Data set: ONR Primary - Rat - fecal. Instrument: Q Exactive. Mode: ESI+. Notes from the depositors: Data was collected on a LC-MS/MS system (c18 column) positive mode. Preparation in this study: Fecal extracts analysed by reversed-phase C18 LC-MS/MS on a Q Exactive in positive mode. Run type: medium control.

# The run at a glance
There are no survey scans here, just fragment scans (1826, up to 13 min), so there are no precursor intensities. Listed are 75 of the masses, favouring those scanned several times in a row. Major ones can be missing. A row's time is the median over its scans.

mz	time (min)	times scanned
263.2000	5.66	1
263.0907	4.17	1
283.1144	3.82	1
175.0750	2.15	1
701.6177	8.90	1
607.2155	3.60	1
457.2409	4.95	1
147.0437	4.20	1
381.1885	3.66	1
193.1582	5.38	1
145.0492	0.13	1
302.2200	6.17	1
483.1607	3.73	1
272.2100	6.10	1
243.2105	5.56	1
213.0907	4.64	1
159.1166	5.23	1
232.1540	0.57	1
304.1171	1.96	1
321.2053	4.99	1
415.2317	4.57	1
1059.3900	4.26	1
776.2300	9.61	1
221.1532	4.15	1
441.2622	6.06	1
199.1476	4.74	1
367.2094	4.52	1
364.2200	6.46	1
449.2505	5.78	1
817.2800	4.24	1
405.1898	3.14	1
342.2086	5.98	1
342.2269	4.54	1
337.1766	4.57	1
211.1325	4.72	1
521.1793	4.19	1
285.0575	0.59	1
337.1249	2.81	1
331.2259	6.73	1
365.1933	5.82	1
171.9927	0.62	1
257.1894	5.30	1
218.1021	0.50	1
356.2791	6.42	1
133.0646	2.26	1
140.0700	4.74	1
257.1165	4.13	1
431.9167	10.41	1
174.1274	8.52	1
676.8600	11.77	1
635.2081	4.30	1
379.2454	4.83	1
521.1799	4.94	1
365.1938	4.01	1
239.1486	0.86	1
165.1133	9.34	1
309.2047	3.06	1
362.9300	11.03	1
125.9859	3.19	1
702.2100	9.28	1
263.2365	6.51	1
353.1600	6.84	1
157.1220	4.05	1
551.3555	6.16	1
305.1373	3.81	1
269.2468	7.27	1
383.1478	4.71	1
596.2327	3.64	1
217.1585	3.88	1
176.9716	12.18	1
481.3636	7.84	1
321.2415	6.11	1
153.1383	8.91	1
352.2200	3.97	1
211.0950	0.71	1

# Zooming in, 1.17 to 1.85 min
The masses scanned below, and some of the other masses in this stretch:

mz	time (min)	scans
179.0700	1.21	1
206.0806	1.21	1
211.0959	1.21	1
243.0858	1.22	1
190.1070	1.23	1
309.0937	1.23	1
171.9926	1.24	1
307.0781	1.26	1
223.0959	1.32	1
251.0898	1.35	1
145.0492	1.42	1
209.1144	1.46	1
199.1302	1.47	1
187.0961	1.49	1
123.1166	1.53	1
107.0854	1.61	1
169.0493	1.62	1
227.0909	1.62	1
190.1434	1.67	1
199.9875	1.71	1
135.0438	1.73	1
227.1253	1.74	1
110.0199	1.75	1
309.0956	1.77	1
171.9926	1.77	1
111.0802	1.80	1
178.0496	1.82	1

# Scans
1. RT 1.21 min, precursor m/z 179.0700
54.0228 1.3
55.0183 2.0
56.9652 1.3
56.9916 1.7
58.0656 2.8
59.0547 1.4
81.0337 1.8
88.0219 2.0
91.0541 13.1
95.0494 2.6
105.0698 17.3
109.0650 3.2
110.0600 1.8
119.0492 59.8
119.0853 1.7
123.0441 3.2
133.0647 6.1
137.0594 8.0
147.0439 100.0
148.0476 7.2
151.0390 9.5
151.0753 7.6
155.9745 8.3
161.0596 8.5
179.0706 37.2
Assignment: Ion formula C10H11O3+; adduct and structure open. Likely class: Cinnamic acids and derivatives.
Annotated peaks:
179.0706 precursor
161.0596 C10H9O2+ (H2O lost)
151.0753 C9H11O2+ (CO lost)
151.0390 C8H7O3+ (C2H4 lost)
147.0439 C9H7O2+ (CH4O lost)
137.0594 C8H9O2+ (C2H2O lost)
133.0647 C9H9O+ (CH2O2 lost)
119.0492 C8H7O+ (C2H4O2 lost)
105.0698 C8H9+ (C2H2O3 lost)
91.0541 C7H7+ (C3H4O3 lost)

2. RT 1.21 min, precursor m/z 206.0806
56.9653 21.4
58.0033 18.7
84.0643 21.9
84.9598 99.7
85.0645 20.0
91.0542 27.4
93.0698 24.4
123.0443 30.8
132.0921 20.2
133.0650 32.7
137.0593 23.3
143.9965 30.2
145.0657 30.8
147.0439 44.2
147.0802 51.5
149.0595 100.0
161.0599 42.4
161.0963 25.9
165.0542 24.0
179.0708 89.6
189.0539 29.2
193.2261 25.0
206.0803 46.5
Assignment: Ion formula C11H12NO3+; adduct and structure open.
Annotated peaks:
206.0803 precursor
189.0539 C11H9O3+ (NH3 lost)
179.0708 C10H11O3+ (HCN lost)
165.0542 C9H9O3+ (C2H3N lost)
161.0599 C10H9O2+ (CH3NO lost)
149.0595 C9H9O2+ (C2H3NO lost)
147.0802 C10H11O+ (CHNO2 lost)
147.0439 C9H7O2+ (C2H5NO lost)
145.0657 C10H9O+ (CH3NO2 lost)
137.0593 C8H9O2+ (C3H3NO lost)
133.0650 C9H9O+ (C2H3NO2 lost)
123.0443 C7H7O2+ (C4H5NO lost)
93.0698 C7H9+
91.0542 C7H7+
85.0645 C5H9O+

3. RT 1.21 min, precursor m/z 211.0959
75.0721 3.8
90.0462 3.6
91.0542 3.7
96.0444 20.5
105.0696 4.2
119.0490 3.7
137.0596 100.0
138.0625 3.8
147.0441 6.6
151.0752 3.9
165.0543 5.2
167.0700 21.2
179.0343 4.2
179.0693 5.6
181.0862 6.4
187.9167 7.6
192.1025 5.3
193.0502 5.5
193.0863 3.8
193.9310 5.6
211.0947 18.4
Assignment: Ion formula C11H15O4+; adduct and structure open.
Annotated peaks:
211.0947 precursor
181.0862 C10H13O3+ (CH2O lost)
179.0693 C10H11O3+ (CH4O lost)
167.0700 C9H11O3+ (C2H4O lost)
165.0543 C9H9O3+ (C2H6O lost)
147.0441 C9H7O2+
137.0596 C8H9O2+ (C3H6O2 lost)
105.0696 C8H9+

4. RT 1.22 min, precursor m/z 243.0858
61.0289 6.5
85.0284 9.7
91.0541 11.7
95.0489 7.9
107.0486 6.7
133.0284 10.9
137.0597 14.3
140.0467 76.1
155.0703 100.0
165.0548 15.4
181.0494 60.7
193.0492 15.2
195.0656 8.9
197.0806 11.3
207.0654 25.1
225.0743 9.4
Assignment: Likely formula C11H14O6 ([M+H]+, ion C11H15O6+). Likely class: Organooxygen compounds.
Annotated peaks:
207.0654 C11H11O4+ (2 H2O lost)
197.0806 C10H13O4+ (CH2O2 lost)
195.0656 C10H11O4+ (CH4O2 lost)
193.0492 C10H9O4+
181.0494 C9H9O4+ (C2H6O2 lost)
165.0548 C9H9O3+ (C2H6O3 lost)
155.0703 C8H11O3+ (C3H4O3 lost)
140.0467 C7H8O3+•
137.0597 C8H9O2+
133.0284 C8H5O2+
107.0486 C7H7O+
95.0489 C6H7O+
91.0541 C7H7+
85.0284 C4H5O2+
61.0289 C2H5O2+
Chance of each structure for C11H14O6 [M+H]+:
2,3-dihydroxy-1-(4-hydroxy-3,5-dimethoxyphenyl)propan-1-one, COc1cc(C(=O)C(O)CO)cc(OC)c1O (0.48)
methyl 2-hydroxy-2-(4-hydroxy-3,5-dimethoxyphenyl)acetate, COC(=O)C(O)c1cc(OC)c(O)c(OC)c1 (0.04)
something else (0.48)

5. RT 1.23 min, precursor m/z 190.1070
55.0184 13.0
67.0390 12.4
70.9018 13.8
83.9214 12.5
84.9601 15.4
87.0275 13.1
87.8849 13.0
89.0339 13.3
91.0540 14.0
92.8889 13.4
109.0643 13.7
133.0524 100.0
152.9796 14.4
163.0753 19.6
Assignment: Ion formula C8H16NO4+; adduct and structure open.

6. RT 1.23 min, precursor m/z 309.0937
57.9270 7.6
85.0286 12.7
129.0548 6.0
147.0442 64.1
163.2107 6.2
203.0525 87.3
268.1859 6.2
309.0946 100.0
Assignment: Likely formula C13H18O7 ([M+Na]+, ion C13H18NaO7+).
Annotated peaks:
309.0946 precursor
203.0525 C6H12NaO6+
147.0442 C9H7O2+
129.0548 C6H9O3+
85.0286 C4H5O2+

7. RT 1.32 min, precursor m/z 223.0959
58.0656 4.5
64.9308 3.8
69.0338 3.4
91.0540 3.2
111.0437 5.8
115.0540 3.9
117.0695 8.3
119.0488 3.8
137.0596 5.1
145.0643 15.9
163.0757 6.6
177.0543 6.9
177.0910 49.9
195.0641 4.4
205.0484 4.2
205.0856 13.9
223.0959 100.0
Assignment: Likely formula C12H14O4 ([M+H]+, ion C12H15O4+).
Annotated peaks:
223.0959 precursor
205.0856 C12H13O3+ (H2O lost)
195.0641 C10H11O4+ (C2H4 lost)
177.0910 C11H13O2+ (CH2O2 lost)
177.0543 C10H9O3+ (C2H6O lost)
163.0757 C10H11O2+ (C2H4O2 lost)
145.0643 C10H9O+ (C2H6O3 lost)
137.0596 C8H9O2+ (C4H6O2 lost)
119.0488 C8H7O+
117.0695 C9H9+
115.0540 C9H7+
111.0437 C6H7O2+
91.0540 C7H7+
69.0338 C4H5O+

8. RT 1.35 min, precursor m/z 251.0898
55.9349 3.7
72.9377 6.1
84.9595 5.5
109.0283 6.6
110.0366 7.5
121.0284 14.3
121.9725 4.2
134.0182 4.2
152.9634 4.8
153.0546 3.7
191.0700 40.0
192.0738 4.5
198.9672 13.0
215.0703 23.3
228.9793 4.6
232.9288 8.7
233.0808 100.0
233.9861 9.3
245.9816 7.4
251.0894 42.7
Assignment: Neutral losses: H2O to 233.0808, 2 H2O to 215.0703, C2H4O2 to 191.0700. By mass alone: 109.0283 C6H5O2+.

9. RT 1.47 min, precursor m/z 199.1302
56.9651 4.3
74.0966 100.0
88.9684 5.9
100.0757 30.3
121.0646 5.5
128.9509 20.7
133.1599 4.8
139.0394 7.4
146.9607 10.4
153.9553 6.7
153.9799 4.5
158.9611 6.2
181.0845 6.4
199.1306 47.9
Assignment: By mass alone: 74.0966 C4H12N+.

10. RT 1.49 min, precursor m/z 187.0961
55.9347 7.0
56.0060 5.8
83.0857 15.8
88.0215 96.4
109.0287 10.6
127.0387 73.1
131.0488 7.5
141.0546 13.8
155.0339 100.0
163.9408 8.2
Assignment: Best ion formula, uncertain: C9H15O4+. May be an in-source fragment. Some main peaks are unassigned, so the spectrum may be mixed.

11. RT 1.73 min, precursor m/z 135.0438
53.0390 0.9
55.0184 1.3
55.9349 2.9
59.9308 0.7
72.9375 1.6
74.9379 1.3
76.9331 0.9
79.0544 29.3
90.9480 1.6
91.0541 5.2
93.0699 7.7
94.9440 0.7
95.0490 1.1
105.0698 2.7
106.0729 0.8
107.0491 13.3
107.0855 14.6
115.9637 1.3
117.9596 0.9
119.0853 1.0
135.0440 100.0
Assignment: Ion formula C8H7O2+; adduct and structure open.
Annotated peaks:
135.0440 precursor
107.0491 C7H7O+ (CO lost)
91.0541 C7H7+ (CO2 lost)
79.0544 C6H7+ (C2O2 lost)
55.0184 C3H3O+ (C5H4O lost)
Chance of each structure:
Phthalide, O=C1OCc2ccccc21 as [M+H]+ (0.21)
Vanillin, COc1cc(C=O)ccc1O as [M+H-H2O]+ (0.06)
6-Methylsalicylic acid, Cc1cccc(O)c1C(=O)O as [M+H-H2O]+ (0.04)
3H-cyclopenta[c]pyran-1-one, O=C1OCC=C2C=CC=C12 as [M+H]+ (0.04)
Mandelic acid, O=C(O)C(O)c1ccccc1 as [M+H-H2O]+ (0.03)
something else (0.62)

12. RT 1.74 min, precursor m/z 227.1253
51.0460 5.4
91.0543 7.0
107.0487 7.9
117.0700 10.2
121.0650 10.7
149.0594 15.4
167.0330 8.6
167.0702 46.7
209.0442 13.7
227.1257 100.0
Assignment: Not annotated.

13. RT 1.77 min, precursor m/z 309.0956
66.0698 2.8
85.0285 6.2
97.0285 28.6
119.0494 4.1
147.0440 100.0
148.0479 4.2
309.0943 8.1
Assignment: Ion formula C15H17O7+; adduct and structure open.
Annotated peaks:
309.0943 precursor
147.0440 C9H7O2+
119.0494 C8H7O+
97.0285 C5H5O2+
85.0285 C4H5O2+

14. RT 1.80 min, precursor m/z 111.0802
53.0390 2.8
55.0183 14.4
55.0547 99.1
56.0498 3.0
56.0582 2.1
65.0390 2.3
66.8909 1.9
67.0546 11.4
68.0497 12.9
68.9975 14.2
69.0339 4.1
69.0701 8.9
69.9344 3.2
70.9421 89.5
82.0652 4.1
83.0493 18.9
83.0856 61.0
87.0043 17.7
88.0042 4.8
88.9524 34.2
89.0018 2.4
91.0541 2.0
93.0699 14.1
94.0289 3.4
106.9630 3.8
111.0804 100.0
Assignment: Ion formula C7H11O+; adduct and structure open.
Annotated peaks:
111.0804 precursor
93.0699 C7H9+ (H2O lost)
83.0856 C6H11+ (CO lost)
83.0493 C5H7O+ (C2H4 lost)
69.0701 C5H9+ (C2H2O lost)
69.0339 C4H5O+ (C3H6 lost)
67.0546 C5H7+ (C2H4O lost)
55.0547 C4H7+ (C3H4O lost)
55.0183 C3H3O+ (C4H8 lost)

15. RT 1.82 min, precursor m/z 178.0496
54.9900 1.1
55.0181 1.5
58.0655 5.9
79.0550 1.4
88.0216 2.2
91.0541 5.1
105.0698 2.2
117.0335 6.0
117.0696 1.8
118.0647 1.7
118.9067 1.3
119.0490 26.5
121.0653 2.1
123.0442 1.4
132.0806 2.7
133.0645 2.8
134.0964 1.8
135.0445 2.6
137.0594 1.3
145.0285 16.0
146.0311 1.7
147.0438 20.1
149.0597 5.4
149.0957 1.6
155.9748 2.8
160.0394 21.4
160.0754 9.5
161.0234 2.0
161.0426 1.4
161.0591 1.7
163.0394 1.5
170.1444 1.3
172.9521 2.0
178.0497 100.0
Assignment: Ion formula C9H8NO3+; adduct and structure open. This scan alone may not settle the call.

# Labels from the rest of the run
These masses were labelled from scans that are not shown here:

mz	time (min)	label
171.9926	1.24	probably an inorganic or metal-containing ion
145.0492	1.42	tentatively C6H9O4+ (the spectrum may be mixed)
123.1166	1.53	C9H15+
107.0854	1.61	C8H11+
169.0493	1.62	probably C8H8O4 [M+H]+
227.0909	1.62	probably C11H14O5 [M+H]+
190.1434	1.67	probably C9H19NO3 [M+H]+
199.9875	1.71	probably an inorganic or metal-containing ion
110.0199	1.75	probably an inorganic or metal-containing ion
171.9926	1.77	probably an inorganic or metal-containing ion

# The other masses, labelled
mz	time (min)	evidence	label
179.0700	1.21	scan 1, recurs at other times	C10H11O3+ (perhaps background, or a peak's tail)
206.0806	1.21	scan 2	C11H12NO3+
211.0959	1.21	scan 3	C11H15O4+
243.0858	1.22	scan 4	probably C11H14O6 [M+H]+
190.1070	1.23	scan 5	probably C8H16NO4+
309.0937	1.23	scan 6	probably C13H18O7 [M+Na]+
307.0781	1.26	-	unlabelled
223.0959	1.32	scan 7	probably C12H14O4 [M+H]+
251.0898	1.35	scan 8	unlabelled
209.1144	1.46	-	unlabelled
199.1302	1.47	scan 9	unlabelled
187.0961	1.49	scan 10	tentatively C9H15O4+ (the spectrum may be mixed)
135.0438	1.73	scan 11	C8H7O2+
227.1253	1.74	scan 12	unlabelled
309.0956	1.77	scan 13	C15H17O7+
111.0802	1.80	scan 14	C7H11O+
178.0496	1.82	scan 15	probably C9H8NO3+